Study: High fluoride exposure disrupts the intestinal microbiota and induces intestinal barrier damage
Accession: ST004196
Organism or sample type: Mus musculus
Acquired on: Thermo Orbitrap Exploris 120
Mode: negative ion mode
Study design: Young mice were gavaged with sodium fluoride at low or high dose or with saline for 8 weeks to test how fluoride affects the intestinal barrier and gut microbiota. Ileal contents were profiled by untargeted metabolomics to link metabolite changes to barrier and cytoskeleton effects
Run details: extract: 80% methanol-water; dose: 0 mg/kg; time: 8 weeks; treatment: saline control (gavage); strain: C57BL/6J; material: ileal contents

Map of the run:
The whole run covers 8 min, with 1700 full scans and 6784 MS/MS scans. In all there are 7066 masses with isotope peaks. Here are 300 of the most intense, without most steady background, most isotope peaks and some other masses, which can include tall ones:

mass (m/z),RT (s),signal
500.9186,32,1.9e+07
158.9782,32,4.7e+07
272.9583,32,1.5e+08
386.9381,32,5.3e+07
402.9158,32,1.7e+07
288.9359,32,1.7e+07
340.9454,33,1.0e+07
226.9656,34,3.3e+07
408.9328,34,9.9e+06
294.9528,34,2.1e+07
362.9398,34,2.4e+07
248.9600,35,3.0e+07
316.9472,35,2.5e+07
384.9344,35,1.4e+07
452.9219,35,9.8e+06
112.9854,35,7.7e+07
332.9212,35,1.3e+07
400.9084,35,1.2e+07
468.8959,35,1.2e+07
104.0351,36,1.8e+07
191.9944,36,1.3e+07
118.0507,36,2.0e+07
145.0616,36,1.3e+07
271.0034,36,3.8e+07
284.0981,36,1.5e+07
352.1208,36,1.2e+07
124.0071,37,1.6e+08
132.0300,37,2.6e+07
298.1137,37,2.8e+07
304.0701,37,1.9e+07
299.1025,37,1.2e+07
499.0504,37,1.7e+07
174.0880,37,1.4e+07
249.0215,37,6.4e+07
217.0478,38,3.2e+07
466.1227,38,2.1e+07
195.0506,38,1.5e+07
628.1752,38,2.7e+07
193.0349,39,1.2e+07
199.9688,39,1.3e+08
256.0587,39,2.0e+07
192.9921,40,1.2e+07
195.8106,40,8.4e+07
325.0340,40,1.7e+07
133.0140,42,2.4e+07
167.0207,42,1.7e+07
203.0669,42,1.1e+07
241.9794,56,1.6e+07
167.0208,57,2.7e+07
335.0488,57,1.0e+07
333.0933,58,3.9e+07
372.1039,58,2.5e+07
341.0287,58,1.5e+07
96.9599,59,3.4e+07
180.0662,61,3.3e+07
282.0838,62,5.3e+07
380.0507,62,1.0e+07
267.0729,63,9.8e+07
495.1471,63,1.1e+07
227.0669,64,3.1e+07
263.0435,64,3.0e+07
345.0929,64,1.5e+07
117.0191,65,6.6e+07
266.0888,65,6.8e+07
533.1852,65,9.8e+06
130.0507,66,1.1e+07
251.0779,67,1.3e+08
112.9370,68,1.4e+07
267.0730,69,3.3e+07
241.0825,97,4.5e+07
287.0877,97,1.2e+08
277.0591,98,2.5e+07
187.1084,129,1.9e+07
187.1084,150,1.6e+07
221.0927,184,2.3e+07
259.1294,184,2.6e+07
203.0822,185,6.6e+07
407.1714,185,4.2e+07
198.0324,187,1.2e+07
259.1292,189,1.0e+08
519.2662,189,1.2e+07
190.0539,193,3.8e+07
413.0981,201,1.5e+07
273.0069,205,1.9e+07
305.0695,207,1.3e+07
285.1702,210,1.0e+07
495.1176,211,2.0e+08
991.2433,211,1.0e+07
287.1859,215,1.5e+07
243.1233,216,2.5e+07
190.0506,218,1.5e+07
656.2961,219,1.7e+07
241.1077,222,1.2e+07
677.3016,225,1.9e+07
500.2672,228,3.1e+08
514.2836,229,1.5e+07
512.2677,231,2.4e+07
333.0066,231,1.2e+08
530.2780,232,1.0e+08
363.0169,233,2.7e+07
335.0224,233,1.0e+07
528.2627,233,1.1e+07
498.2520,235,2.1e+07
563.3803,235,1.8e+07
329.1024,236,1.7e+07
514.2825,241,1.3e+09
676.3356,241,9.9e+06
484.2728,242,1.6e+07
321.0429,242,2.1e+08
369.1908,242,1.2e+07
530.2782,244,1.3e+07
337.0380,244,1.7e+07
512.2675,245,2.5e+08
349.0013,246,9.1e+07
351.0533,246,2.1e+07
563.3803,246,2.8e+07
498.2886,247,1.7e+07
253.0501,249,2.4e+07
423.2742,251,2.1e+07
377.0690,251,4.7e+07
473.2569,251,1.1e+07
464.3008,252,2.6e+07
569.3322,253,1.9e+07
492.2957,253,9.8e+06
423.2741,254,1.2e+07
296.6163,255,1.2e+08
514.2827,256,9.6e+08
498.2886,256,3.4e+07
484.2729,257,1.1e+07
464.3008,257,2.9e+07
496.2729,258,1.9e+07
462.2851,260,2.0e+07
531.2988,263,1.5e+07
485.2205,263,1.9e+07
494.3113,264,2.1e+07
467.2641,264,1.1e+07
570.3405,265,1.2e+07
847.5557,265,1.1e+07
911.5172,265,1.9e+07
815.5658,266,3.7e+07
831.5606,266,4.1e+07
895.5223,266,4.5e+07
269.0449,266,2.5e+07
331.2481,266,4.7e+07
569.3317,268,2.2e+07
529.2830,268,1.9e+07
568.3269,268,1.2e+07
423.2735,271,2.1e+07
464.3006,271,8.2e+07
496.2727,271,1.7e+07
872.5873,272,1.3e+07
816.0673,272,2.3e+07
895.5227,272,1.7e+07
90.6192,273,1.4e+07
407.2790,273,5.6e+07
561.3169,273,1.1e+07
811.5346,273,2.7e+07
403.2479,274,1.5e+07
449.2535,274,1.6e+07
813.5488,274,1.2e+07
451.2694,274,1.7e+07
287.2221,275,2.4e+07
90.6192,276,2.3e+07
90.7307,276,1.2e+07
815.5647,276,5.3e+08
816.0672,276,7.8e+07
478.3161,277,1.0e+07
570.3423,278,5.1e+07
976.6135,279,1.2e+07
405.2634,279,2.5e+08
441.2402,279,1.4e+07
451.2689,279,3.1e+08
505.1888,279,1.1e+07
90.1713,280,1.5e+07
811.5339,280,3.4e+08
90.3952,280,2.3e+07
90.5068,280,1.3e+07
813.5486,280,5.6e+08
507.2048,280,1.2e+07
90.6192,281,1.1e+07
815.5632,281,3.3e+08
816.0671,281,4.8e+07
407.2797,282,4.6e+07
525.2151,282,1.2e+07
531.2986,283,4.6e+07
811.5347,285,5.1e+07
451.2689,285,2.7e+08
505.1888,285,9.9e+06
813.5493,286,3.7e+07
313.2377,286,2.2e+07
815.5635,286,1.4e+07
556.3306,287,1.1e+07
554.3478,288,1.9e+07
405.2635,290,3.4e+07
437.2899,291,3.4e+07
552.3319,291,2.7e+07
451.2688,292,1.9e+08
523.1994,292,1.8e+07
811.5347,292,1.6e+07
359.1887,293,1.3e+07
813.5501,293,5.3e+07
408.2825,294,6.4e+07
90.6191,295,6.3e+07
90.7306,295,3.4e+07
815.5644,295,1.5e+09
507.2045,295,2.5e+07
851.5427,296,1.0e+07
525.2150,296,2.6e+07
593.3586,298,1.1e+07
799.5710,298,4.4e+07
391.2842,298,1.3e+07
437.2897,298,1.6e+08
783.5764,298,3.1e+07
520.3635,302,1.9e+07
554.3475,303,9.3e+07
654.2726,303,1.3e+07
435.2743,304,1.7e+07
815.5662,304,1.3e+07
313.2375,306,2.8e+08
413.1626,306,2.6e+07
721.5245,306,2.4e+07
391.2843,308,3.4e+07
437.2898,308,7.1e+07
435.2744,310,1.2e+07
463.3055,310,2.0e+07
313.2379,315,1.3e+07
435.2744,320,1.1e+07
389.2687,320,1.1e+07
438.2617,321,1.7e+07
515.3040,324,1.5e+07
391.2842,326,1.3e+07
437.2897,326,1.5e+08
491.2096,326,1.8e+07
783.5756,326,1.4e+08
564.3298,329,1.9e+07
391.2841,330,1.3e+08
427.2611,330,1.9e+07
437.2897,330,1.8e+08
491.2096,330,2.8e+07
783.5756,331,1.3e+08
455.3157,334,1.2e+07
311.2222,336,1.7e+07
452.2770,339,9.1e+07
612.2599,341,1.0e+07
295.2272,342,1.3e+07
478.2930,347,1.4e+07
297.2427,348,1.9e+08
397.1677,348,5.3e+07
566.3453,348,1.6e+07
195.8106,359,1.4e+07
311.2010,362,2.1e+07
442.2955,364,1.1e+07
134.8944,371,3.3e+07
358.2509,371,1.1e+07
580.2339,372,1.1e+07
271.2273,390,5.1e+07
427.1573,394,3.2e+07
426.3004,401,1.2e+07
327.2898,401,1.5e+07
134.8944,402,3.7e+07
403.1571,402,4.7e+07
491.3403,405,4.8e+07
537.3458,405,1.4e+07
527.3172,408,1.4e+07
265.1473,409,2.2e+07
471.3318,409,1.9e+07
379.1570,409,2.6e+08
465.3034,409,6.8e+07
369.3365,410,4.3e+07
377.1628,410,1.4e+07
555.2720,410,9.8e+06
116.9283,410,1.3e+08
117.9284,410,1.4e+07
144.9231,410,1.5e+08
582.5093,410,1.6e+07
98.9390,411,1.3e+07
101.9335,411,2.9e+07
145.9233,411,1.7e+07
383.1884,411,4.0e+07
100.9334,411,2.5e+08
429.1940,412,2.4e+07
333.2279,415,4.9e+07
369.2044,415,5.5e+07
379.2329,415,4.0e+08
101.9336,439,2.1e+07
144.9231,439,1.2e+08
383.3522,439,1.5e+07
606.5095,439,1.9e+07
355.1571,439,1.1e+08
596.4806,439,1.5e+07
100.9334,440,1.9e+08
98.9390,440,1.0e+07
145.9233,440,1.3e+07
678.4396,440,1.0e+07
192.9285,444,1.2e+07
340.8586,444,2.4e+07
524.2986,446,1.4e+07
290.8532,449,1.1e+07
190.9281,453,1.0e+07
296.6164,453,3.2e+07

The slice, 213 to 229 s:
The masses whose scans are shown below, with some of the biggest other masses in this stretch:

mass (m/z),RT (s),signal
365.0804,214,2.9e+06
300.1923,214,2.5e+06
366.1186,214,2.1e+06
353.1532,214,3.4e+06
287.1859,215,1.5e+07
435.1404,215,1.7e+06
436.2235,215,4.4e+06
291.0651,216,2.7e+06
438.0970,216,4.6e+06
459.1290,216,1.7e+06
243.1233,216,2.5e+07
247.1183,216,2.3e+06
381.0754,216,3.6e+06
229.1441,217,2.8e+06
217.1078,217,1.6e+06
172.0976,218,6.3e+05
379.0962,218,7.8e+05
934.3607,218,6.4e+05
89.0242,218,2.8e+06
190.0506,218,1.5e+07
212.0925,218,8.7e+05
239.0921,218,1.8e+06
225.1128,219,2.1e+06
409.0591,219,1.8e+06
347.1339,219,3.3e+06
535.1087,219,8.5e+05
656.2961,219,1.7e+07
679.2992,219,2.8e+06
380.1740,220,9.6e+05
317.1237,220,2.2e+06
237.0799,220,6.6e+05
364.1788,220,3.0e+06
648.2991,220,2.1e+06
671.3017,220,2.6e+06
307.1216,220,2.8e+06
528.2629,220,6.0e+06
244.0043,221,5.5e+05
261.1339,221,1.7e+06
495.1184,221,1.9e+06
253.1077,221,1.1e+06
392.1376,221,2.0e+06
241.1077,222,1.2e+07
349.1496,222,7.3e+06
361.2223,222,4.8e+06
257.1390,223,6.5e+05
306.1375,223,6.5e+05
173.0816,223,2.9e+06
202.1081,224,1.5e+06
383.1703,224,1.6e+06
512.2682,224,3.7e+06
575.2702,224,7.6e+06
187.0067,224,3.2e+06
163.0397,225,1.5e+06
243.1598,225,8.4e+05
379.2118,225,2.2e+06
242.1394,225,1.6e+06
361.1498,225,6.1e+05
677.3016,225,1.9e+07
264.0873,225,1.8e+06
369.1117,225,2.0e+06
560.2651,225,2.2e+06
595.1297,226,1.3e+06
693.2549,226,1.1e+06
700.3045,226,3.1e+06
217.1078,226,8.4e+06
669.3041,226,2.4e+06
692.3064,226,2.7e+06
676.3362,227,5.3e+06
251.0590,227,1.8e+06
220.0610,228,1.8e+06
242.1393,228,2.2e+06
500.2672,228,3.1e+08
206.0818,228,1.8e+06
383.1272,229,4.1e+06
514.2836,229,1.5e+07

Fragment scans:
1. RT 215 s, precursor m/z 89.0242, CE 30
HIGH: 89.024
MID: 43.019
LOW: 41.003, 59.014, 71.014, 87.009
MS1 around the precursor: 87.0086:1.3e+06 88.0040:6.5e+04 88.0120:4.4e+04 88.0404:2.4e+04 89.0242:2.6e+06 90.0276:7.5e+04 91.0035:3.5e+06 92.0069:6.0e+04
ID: The ion is C3H5O3-. May be an in-source fragment. (p = 1.00).
Peak formulas, by exact mass: 89.024 C3H5O3- precursor; 71.014 C3H3O2- (H2O lost); 59.014 C2H3O2- (CH2O lost); 43.019 C2H3O- (CH2O2 lost); 41.003 C2HO- (CH4O2 lost)

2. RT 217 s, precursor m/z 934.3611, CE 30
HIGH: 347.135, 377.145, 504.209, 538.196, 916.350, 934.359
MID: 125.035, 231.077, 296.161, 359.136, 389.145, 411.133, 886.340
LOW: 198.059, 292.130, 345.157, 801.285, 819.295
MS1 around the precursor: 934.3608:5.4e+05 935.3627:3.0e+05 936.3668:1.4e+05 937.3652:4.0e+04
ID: Neutral losses: H2O to 916.350.

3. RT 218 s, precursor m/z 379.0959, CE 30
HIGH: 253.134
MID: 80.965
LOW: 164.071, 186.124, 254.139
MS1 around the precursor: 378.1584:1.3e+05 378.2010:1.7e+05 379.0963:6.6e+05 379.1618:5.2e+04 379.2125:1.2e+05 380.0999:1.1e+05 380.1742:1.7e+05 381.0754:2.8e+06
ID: Ion formula probably C17H19N2O6S-. Another ion of the same compound would help confirm this. (p = 0.83).
Peak formulas, by exact mass: 253.134 C16H17N2O-; 80.965 HO3S-

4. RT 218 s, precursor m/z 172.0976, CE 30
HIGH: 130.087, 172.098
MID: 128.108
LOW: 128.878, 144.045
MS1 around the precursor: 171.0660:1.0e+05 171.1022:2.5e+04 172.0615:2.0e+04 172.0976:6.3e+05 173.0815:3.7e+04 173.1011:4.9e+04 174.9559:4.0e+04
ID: The ion is C8H14NO3-. (p = 1.00). Likely class: Carboxylic acids and derivatives. May be an in-source fragment.
Peak formulas, by exact mass: 172.098 C8H14NO3- precursor; 130.087 C6H12NO2- (C2H2O lost); 128.108 C7H14NO- (CO2 lost)

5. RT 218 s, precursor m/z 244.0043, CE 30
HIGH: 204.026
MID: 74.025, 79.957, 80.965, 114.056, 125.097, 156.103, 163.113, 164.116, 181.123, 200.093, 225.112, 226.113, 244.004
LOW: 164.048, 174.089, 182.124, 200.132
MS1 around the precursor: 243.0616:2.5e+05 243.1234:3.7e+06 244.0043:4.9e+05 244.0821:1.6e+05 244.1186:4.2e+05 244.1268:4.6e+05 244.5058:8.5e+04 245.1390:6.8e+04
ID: Not annotated. The spectrum may be mixed.

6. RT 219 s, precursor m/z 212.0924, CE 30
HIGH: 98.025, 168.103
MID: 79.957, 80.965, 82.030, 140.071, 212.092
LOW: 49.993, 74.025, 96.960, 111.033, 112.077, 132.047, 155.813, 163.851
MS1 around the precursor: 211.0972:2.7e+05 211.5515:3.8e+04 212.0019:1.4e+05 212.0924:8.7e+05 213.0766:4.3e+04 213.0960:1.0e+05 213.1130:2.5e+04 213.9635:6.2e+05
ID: The ion is C10H14NO4-. (p = 1.00).
Peak formulas, by exact mass: 212.092 C10H14NO4- precursor; 168.103 C9H14NO2- (CO2 lost); 140.071 C7H10NO2- (C3H4O2 lost); 112.077 C6H10NO-; 98.025 C4H4NO2-; 82.030 C4H4NO-

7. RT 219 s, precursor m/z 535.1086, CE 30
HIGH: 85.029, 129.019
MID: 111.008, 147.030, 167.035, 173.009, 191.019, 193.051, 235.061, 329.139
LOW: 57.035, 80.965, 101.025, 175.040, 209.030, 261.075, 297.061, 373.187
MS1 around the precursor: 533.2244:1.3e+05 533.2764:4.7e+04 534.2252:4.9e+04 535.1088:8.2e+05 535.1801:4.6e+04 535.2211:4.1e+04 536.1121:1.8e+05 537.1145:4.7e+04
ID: C24H23O14-; most likely C24H24O14 as [M-H]-. No structure assigned. (p = 1.00). Likely class: Organooxygen compounds.
Peak formulas, by exact mass: 297.061 C13H13O8-; 235.061 C12H11O5-; 209.030 C6H9O8-; 193.051 C10H9O4-; 191.019 C6H7O7-; 173.009 C6H5O6-; 167.035 C8H7O4-; 147.030 C5H7O5-; 129.019 C5H5O4-; 111.008 C5H3O3-; 85.029 C4H5O2-; 57.035 C3H5O-
Chance of each structure for C24H24O14 [M-H]-: COc1cc(C=CC(=O)OC(C(=O)O)C(O)C(O)C(OC(=O)c2ccc(O)c(OC)c2)C(=O)O)ccc1O (in silico) (6%); COc1cc(C=CC(=O)OC(C(O)C(=O)O)C(O)C(OC(=O)c2ccc(O)c(OC)c2)C(=O)O)ccc1O (in silico) (3%); COc1cc(C=CC(=O)OC(C(=O)O)C(O)C(OC(=O)c2ccc(O)c(OC)c2)C(O)C(=O)O)ccc1O (in silico) (3%); not listed (88%)

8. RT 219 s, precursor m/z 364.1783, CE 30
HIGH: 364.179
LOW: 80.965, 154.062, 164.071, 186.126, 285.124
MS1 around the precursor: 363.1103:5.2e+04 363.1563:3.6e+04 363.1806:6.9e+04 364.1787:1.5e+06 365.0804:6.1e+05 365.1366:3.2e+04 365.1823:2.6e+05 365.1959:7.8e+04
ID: Formula candidates: C16H30NO6S- 0.13.

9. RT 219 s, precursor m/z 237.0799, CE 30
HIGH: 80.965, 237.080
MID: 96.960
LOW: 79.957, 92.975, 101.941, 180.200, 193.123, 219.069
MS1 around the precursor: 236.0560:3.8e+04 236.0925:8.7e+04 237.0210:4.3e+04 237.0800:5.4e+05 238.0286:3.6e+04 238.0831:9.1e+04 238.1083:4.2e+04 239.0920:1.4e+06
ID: C9H17O5S-; most likely C9H18O5S as [M-H]-. No structure assigned. (p = 0.97).
Peak formulas, by exact mass: 237.080 C9H17O5S- precursor; 96.960 HO4S-; 80.965 HO3S-
Chance of each structure for C9H18O5S [M-H]-: CCCCCCOC(=O)CCS(=O)(=O)O (in silico) (5%); 1-hydroxy-3-oxononane-1-sulfonic acid, CCCCCCC(=O)CC(O)S(=O)(=O)O (4%); CCCCCCC(CC(=O)O)S(=O)(=O)O (in silico) (3%); not listed (88%)

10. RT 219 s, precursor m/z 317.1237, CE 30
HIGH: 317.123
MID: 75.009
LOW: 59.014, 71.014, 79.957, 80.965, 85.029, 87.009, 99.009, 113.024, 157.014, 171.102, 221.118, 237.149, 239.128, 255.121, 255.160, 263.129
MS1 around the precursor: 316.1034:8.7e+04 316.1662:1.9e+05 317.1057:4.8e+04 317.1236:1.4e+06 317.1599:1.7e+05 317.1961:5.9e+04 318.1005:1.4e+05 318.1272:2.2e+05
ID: C14H21O8-; most likely C14H22O8 as [M-H]-. No structure assigned. (p = 0.98).
Peak formulas, by exact mass: 317.123 C14H21O8- precursor; 239.128 C13H19O4- (CH2O4 lost); 221.118 C13H17O3- (CH4O5 lost); 171.102 C9H15O3-; 157.014 C6H5O5-; 113.024 C5H5O3-; 99.009 C4H3O3-; 87.009 C3H3O3-; 85.029 C4H5O2-; 75.009 C2H3O3-; 71.014 C3H3O2-; 59.014 C2H3O2-

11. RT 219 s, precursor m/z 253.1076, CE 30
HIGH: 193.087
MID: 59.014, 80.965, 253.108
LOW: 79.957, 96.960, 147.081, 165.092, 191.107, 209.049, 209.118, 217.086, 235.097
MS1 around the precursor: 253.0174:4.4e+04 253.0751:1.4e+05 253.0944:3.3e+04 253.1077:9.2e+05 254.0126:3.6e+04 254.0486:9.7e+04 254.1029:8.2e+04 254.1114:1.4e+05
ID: The ion is C13H17O5-. (p = 1.00).
Peak formulas, by exact mass: 253.108 C13H17O5- precursor; 209.118 C12H17O3- (CO2 lost); 193.087 C11H13O3- (C2H4O2 lost); 191.107 C12H15O2- (CH2O3 lost); 165.092 C10H13O2- (C3H4O3 lost); 59.014 C2H3O2-

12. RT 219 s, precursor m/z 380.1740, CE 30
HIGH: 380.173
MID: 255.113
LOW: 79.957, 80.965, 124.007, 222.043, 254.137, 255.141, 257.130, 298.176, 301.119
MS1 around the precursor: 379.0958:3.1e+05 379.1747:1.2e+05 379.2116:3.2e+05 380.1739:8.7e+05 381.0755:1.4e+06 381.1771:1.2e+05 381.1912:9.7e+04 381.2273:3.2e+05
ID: The ion is best explained as C16H30NO7S-.
Peak formulas, by exact mass: 380.173 C16H30NO7S- precursor; 222.043 C7H12NO5S-; 124.007 C2H6NO3S-; 80.965 HO3S-

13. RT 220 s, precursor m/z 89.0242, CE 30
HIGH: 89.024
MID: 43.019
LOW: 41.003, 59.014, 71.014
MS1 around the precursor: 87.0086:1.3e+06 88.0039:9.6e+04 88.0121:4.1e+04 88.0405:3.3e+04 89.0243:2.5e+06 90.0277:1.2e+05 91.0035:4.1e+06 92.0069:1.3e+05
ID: The ion is C3H5O3-. (p = 1.00).
Peak formulas, by exact mass: 89.024 C3H5O3- precursor; 71.014 C3H3O2- (H2O lost); 59.014 C2H3O2- (CH2O lost); 43.019 C2H3O- (CH2O2 lost); 41.003 C2HO- (CH4O2 lost)

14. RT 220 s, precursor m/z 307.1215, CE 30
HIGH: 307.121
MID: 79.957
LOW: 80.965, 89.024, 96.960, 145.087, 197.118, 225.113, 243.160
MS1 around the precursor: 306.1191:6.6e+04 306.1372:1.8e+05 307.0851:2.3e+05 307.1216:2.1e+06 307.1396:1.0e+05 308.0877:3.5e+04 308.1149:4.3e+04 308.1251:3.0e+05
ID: C13H23O6S-; most likely C13H24O6S as [M-H]-. No structure assigned. (p = 0.76).
Peak formulas, by exact mass: 307.121 C13H23O6S- precursor; 225.113 C12H17O4-; 145.087 C7H13O3-; 80.965 HO3S-

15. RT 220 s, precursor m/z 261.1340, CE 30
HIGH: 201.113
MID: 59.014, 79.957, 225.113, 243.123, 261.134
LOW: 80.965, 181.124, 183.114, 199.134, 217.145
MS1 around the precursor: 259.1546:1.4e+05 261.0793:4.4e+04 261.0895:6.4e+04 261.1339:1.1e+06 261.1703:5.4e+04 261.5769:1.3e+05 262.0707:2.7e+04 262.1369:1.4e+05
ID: The ion is C12H21O6-. (p = 1.00).
Peak formulas, by exact mass: 261.134 C12H21O6- precursor; 243.123 C12H19O5- (H2O lost); 225.113 C12H17O4- (2 H2O lost); 217.145 C11H21O4- (CO2 lost); 201.113 C10H17O4- (C2H4O2 lost); 199.134 C11H19O3- (CH2O3 lost); 59.014 C2H3O2-

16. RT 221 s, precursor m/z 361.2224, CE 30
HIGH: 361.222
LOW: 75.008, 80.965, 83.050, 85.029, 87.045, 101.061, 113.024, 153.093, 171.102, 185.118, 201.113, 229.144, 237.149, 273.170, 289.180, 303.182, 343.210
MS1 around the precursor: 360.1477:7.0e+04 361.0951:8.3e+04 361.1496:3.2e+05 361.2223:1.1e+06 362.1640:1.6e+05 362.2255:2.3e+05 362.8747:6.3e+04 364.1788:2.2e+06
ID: C18H33O7-; most likely C18H34O7 as [M-H]-. No structure assigned. (p = 0.99).
Peak formulas, by exact mass: 361.222 C18H33O7- precursor; 289.180 C18H25O3-; 273.170 C14H25O5- (C4H8O2 lost); 229.144 C12H21O4-; 201.113 C10H17O4-; 185.118 C10H17O3-; 171.102 C9H15O3-; 113.024 C5H5O3-; 101.061 C5H9O2-; 87.045 C4H7O2-; 85.029 C4H5O2-; 83.050 C5H7O-; 75.008 C2H3O3-

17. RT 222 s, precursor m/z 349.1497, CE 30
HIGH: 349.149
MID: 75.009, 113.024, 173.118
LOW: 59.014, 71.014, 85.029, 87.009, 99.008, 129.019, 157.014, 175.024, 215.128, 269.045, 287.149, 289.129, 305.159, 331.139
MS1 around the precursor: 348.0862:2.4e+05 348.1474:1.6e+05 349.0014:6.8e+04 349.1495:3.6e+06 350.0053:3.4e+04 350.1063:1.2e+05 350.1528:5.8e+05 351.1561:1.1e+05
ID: The ion is C15H25O9-. (p = 1.00).
Peak formulas, by exact mass: 349.149 C15H25O9- precursor; 331.139 C15H23O8- (H2O lost); 305.159 C14H25O7- (CO2 lost); 289.129 C13H21O7- (C2H4O2 lost); 287.149 C14H23O6- (CH2O3 lost); 215.128 C11H19O4-; 175.024 C6H7O6-; 173.118 C9H17O3-; 157.014 C6H5O5-; 129.019 C5H5O4-; 113.024 C5H5O3-; 99.008 C4H3O3-; 87.009 C3H3O3-; 85.029 C4H5O2-; 75.009 C2H3O3-; 71.014 C3H3O2-; 59.014 C2H3O2-

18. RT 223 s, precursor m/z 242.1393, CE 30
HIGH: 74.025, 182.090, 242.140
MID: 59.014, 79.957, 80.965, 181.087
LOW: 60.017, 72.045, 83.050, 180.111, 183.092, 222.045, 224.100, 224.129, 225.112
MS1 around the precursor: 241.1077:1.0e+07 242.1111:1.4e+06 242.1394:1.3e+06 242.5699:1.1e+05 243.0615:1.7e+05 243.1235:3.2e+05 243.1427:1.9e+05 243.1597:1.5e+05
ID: C12H20NO4-; most likely C12H21NO4 as [M-H]-. No structure assigned. (p = 0.98).
Peak formulas, by exact mass: 242.140 C12H20NO4- precursor; 181.087 C10H13O3- (C2H7NO lost); 74.025 C2H4NO2-; 59.014 C2H3O2-

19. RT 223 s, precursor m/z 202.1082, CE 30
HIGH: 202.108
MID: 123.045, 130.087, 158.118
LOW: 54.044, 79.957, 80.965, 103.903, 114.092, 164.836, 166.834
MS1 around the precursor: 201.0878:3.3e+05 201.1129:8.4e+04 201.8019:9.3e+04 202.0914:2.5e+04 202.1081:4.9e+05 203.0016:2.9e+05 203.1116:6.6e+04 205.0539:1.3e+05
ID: C9H16NO4-; most likely C9H17NO4 as [M-H]-. No structure assigned. (p = 0.97). Likely class: Carboxylic acids and derivatives.
Peak formulas, by exact mass: 202.108 C9H16NO4- precursor; 158.118 C8H16NO2- (CO2 lost); 130.087 C6H12NO2- (C3H4O2 lost); 123.045 C7H7O2-; 114.092 C6H12NO- (C3H4O3 lost)

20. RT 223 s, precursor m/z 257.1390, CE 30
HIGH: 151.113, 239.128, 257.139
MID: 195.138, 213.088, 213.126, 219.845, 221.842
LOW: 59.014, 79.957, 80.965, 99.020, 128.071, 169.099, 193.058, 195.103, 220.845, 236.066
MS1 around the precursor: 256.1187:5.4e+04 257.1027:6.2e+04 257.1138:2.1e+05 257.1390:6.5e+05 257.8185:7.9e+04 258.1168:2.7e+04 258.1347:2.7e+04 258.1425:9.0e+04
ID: C13H21O5-; most likely C13H22O5 as [M-H]-. No structure assigned. (p = 0.98).
Peak formulas, by exact mass: 257.139 C13H21O5- precursor; 239.128 C13H19O4- (H2O lost); 195.138 C12H19O2- (CH2O3 lost); 195.103 C11H15O3- (C2H6O2 lost); 151.113 C10H15O-; 59.014 C2H3O2-

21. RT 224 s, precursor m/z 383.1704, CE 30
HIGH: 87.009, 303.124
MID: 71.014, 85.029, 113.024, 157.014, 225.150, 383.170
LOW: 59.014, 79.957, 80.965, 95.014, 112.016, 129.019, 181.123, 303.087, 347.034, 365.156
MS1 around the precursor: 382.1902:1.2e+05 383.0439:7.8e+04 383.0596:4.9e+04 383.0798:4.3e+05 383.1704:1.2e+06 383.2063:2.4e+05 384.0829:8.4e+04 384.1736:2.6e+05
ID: C19H27O8-; most likely C19H28O8 as [M-H]-. No structure assigned. (p = 0.97).
Peak formulas, by exact mass: 383.170 C19H27O8- precursor; 303.124 C17H19O5-; 303.087 C16H15O6-; 225.150 C13H21O3-; 157.014 C6H5O5-; 129.019 C5H5O4-; 113.024 C5H5O3-; 87.009 C3H3O3-; 85.029 C4H5O2-; 71.014 C3H3O2-; 59.014 C2H3O2-

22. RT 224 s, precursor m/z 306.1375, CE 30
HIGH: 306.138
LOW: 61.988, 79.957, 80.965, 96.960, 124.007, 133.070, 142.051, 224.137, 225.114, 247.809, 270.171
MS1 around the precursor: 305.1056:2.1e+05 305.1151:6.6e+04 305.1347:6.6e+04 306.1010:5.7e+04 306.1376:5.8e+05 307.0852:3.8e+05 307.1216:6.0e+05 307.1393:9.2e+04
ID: The ion is C13H24NO5S-. (p = 0.90). Likely class: Fatty Acyls.
Peak formulas, by exact mass: 306.138 C13H24NO5S- precursor; 142.051 C6H8NO3-; 133.070 C6H13OS-; 124.007 C2H6NO3S-; 96.960 HO4S-; 80.965 HO3S-

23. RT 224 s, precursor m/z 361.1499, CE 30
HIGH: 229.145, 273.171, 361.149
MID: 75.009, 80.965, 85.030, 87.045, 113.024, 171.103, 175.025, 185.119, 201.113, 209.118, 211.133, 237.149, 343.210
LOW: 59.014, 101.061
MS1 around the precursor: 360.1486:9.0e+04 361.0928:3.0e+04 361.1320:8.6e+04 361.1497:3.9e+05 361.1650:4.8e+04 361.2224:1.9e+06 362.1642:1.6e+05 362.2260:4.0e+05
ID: C16H25O9-; most likely C16H26O9 as [M-H]-. No structure assigned. (p = 0.90).
Peak formulas, by exact mass: 361.149 C16H25O9- precursor; 273.171 C14H25O5- (C2O4 lost); 237.149 C14H21O3-; 229.145 C12H21O4-; 211.133 C12H19O3-; 209.118 C12H17O3-; 201.113 C10H17O4-; 185.119 C10H17O3-; 175.025 C6H7O6-; 171.103 C9H15O3-; 113.024 C5H5O3-; 101.061 C5H9O2-; 87.045 C4H7O2-; 85.030 C4H5O2-; 75.009 C2H3O3-; 59.014 C2H3O2-

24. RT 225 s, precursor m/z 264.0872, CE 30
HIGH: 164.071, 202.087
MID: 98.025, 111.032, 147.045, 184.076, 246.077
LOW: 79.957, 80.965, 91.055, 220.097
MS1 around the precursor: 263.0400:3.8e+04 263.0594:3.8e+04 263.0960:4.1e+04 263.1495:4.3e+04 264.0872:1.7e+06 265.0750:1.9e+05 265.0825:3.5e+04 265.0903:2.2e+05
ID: Tentatively N-succinyl-phenylalanine, O=C(O)CCC(=O)NC(Cc1ccccc1)C(=O)O (C13H15NO5, [M-H]-). (p = 0.69). Likely class: Carboxylic acids and derivatives.
Peak formulas, by exact mass: 246.077 C13H12NO4- (H2O lost); 202.087 C12H12NO2- (CH2O3 lost); 184.076 C12H10NO- (CH4O4 lost); 164.071 C9H10NO2-; 147.045 C9H7O2-; 111.032 C5H5NO2-•; 98.025 C4H4NO2-; 91.055 C7H7-
Chance of each structure for C13H15NO5 [M-H]-: N-succinyl-phenylalanine, O=C(O)CCC(=O)NC(Cc1ccccc1)C(=O)O (69%); not listed (31%)

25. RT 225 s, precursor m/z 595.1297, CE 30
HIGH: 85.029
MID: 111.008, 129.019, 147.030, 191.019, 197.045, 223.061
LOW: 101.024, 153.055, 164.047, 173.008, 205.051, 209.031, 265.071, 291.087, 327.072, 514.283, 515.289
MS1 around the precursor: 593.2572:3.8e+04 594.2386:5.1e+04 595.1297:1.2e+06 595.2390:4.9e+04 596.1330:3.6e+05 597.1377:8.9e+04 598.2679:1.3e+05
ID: C26H27O16-; most likely C26H28O16 as [M-H]-. No structure assigned. (p = 0.97). Likely class: Organooxygen compounds.
Peak formulas, by exact mass: 291.087 C15H15O6-; 265.071 C13H13O6-; 223.061 C11H11O5-; 205.051 C11H9O4-; 197.045 C9H9O5-; 191.019 C6H7O7-; 173.008 C6H5O6-; 147.030 C5H7O5-; 129.019 C5H5O4-; 111.008 C5H3O3-; 85.029 C4H5O2-
Chance of each structure for C26H28O16 [M-H]-: COc1cc(C=CC(=O)OC(C(=O)O)C(O)C(O)C(OC(=O)c2cc(OC)c(O)c(OC)c2)C(=O)O)cc(OC)c1O (in silico) (12%); not listed (88%)

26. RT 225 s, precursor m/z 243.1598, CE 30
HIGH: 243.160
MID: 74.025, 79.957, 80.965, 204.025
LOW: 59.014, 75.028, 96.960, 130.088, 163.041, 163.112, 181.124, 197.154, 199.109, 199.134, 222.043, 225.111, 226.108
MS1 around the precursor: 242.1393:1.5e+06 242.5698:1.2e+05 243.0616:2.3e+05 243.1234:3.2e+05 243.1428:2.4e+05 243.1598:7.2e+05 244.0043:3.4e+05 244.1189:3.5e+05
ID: Ion formula probably C13H23O4-. The spectrum may be mixed.

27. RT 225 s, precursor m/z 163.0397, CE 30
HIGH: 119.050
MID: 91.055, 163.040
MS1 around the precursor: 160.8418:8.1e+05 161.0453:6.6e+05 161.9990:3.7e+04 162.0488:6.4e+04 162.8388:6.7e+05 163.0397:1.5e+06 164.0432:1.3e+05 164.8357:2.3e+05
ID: Tentatively 3-hydroxycinnamic acid, O=C(O)C=Cc1cccc(O)c1 or a related isomer (C9H8O3, [M-H]-). (p = 0.52).
Peak formulas, by exact mass: 163.040 C9H7O3- precursor; 119.050 C8H7O- (CO2 lost); 91.055 C7H7- (C2O3 lost)
Chance of each structure for C9H8O3 [M-H]-: 3-hydroxycinnamic acid, O=C(O)C=Cc1cccc(O)c1 (41%); Cc1ccc(O)c2c1COC2=O (8%); not listed (51%)

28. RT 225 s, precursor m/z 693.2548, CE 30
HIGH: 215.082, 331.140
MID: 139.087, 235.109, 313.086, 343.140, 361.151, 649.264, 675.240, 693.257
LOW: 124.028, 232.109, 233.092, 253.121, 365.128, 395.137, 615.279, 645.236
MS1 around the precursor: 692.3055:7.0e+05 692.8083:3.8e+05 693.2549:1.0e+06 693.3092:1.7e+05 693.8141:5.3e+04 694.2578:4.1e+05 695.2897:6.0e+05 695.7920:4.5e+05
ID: Neutral losses: CO2 to 649.264. Formula candidates: C38H37N4O9- 0.24.

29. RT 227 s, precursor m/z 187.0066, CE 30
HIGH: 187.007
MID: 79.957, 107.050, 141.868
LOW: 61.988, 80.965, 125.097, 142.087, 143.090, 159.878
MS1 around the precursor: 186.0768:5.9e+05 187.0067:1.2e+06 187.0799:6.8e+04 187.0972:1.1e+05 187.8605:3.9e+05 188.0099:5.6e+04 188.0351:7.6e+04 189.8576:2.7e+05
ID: [M-H]- of C7H8O4S, probably p-Cresol sulfate, Cc1ccc(OS(=O)(=O)O)cc1. A better scan would help confirm this. (p = 0.70).
Peak formulas, by exact mass: 187.007 C7H7O4S- precursor; 107.050 C7H7O- (piece *Oc1ccc(C)cc1); 80.965 HO3S-
Chance of each structure for C7H8O4S [M-H]-: p-Cresol sulfate, Cc1ccc(OS(=O)(=O)O)cc1 (70%); o-cresol sulfate, Cc1ccccc1OS(=O)(=O)O (7%); not listed (23%)

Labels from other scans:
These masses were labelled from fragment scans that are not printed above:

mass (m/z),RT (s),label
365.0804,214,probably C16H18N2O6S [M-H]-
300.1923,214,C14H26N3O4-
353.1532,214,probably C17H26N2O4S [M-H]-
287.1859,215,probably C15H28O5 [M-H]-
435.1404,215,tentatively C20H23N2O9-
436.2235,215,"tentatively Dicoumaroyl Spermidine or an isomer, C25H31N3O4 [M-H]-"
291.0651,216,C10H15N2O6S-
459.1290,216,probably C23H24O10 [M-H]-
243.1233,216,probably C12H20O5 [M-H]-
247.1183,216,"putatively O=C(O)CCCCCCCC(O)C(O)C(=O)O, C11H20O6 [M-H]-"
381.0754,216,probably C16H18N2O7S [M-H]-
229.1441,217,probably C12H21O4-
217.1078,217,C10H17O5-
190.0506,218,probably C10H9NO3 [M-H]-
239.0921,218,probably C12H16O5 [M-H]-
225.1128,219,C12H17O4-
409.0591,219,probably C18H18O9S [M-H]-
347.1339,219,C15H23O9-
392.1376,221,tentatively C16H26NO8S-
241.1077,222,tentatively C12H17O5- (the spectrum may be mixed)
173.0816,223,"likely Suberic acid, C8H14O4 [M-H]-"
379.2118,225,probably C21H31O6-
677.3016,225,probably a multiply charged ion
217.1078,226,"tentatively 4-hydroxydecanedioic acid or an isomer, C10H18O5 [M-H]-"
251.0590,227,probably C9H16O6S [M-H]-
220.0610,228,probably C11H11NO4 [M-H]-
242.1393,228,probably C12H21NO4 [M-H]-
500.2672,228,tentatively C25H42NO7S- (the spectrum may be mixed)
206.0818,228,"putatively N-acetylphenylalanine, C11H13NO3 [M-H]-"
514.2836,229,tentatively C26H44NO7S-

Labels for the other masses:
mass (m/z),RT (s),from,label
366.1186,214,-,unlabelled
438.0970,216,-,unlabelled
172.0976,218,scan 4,C8H14NO3-
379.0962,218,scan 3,tentatively C17H19N2O6S-
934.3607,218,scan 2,unlabelled
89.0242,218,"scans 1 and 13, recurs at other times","C3H5O3- (perhaps background, or a peak's tail)"
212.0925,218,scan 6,C10H14NO4-
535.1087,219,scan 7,probably C24H24O14 [M-H]-
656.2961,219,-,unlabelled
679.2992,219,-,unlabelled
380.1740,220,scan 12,C16H30NO7S-
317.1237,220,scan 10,probably C14H22O8 [M-H]-
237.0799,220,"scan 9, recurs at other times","probably C9H18O5S [M-H]- (perhaps background, or a peak's tail)"
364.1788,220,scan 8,unlabelled
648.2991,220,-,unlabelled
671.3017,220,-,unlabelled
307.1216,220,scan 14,probably C13H24O6S [M-H]-
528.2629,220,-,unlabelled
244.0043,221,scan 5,unlabelled
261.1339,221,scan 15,C12H21O6-
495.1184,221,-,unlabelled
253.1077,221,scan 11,C13H17O5-
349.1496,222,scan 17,C15H25O9-
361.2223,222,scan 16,probably C18H34O7 [M-H]-
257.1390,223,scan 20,probably C13H22O5 [M-H]-
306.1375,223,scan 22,C13H24NO5S-
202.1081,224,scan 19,probably C9H17NO4 [M-H]-
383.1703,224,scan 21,probably C19H28O8 [M-H]-
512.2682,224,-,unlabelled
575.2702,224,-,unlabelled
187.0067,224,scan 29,"likely p-Cresol sulfate, C7H8O4S [M-H]-"
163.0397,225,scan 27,"tentatively 3-hydroxycinnamic acid or an isomer, C9H8O3 [M-H]-"
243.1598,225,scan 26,tentatively C13H23O4- (the spectrum may be mixed)
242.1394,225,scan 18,probably C12H21NO4 [M-H]-
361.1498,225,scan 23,probably C16H26O9 [M-H]-
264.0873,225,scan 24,"tentatively N-succinyl-phenylalanine, C13H15NO5 [M-H]-"
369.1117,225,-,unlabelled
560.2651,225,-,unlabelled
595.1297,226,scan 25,probably C26H28O16 [M-H]-
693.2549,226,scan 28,unlabelled
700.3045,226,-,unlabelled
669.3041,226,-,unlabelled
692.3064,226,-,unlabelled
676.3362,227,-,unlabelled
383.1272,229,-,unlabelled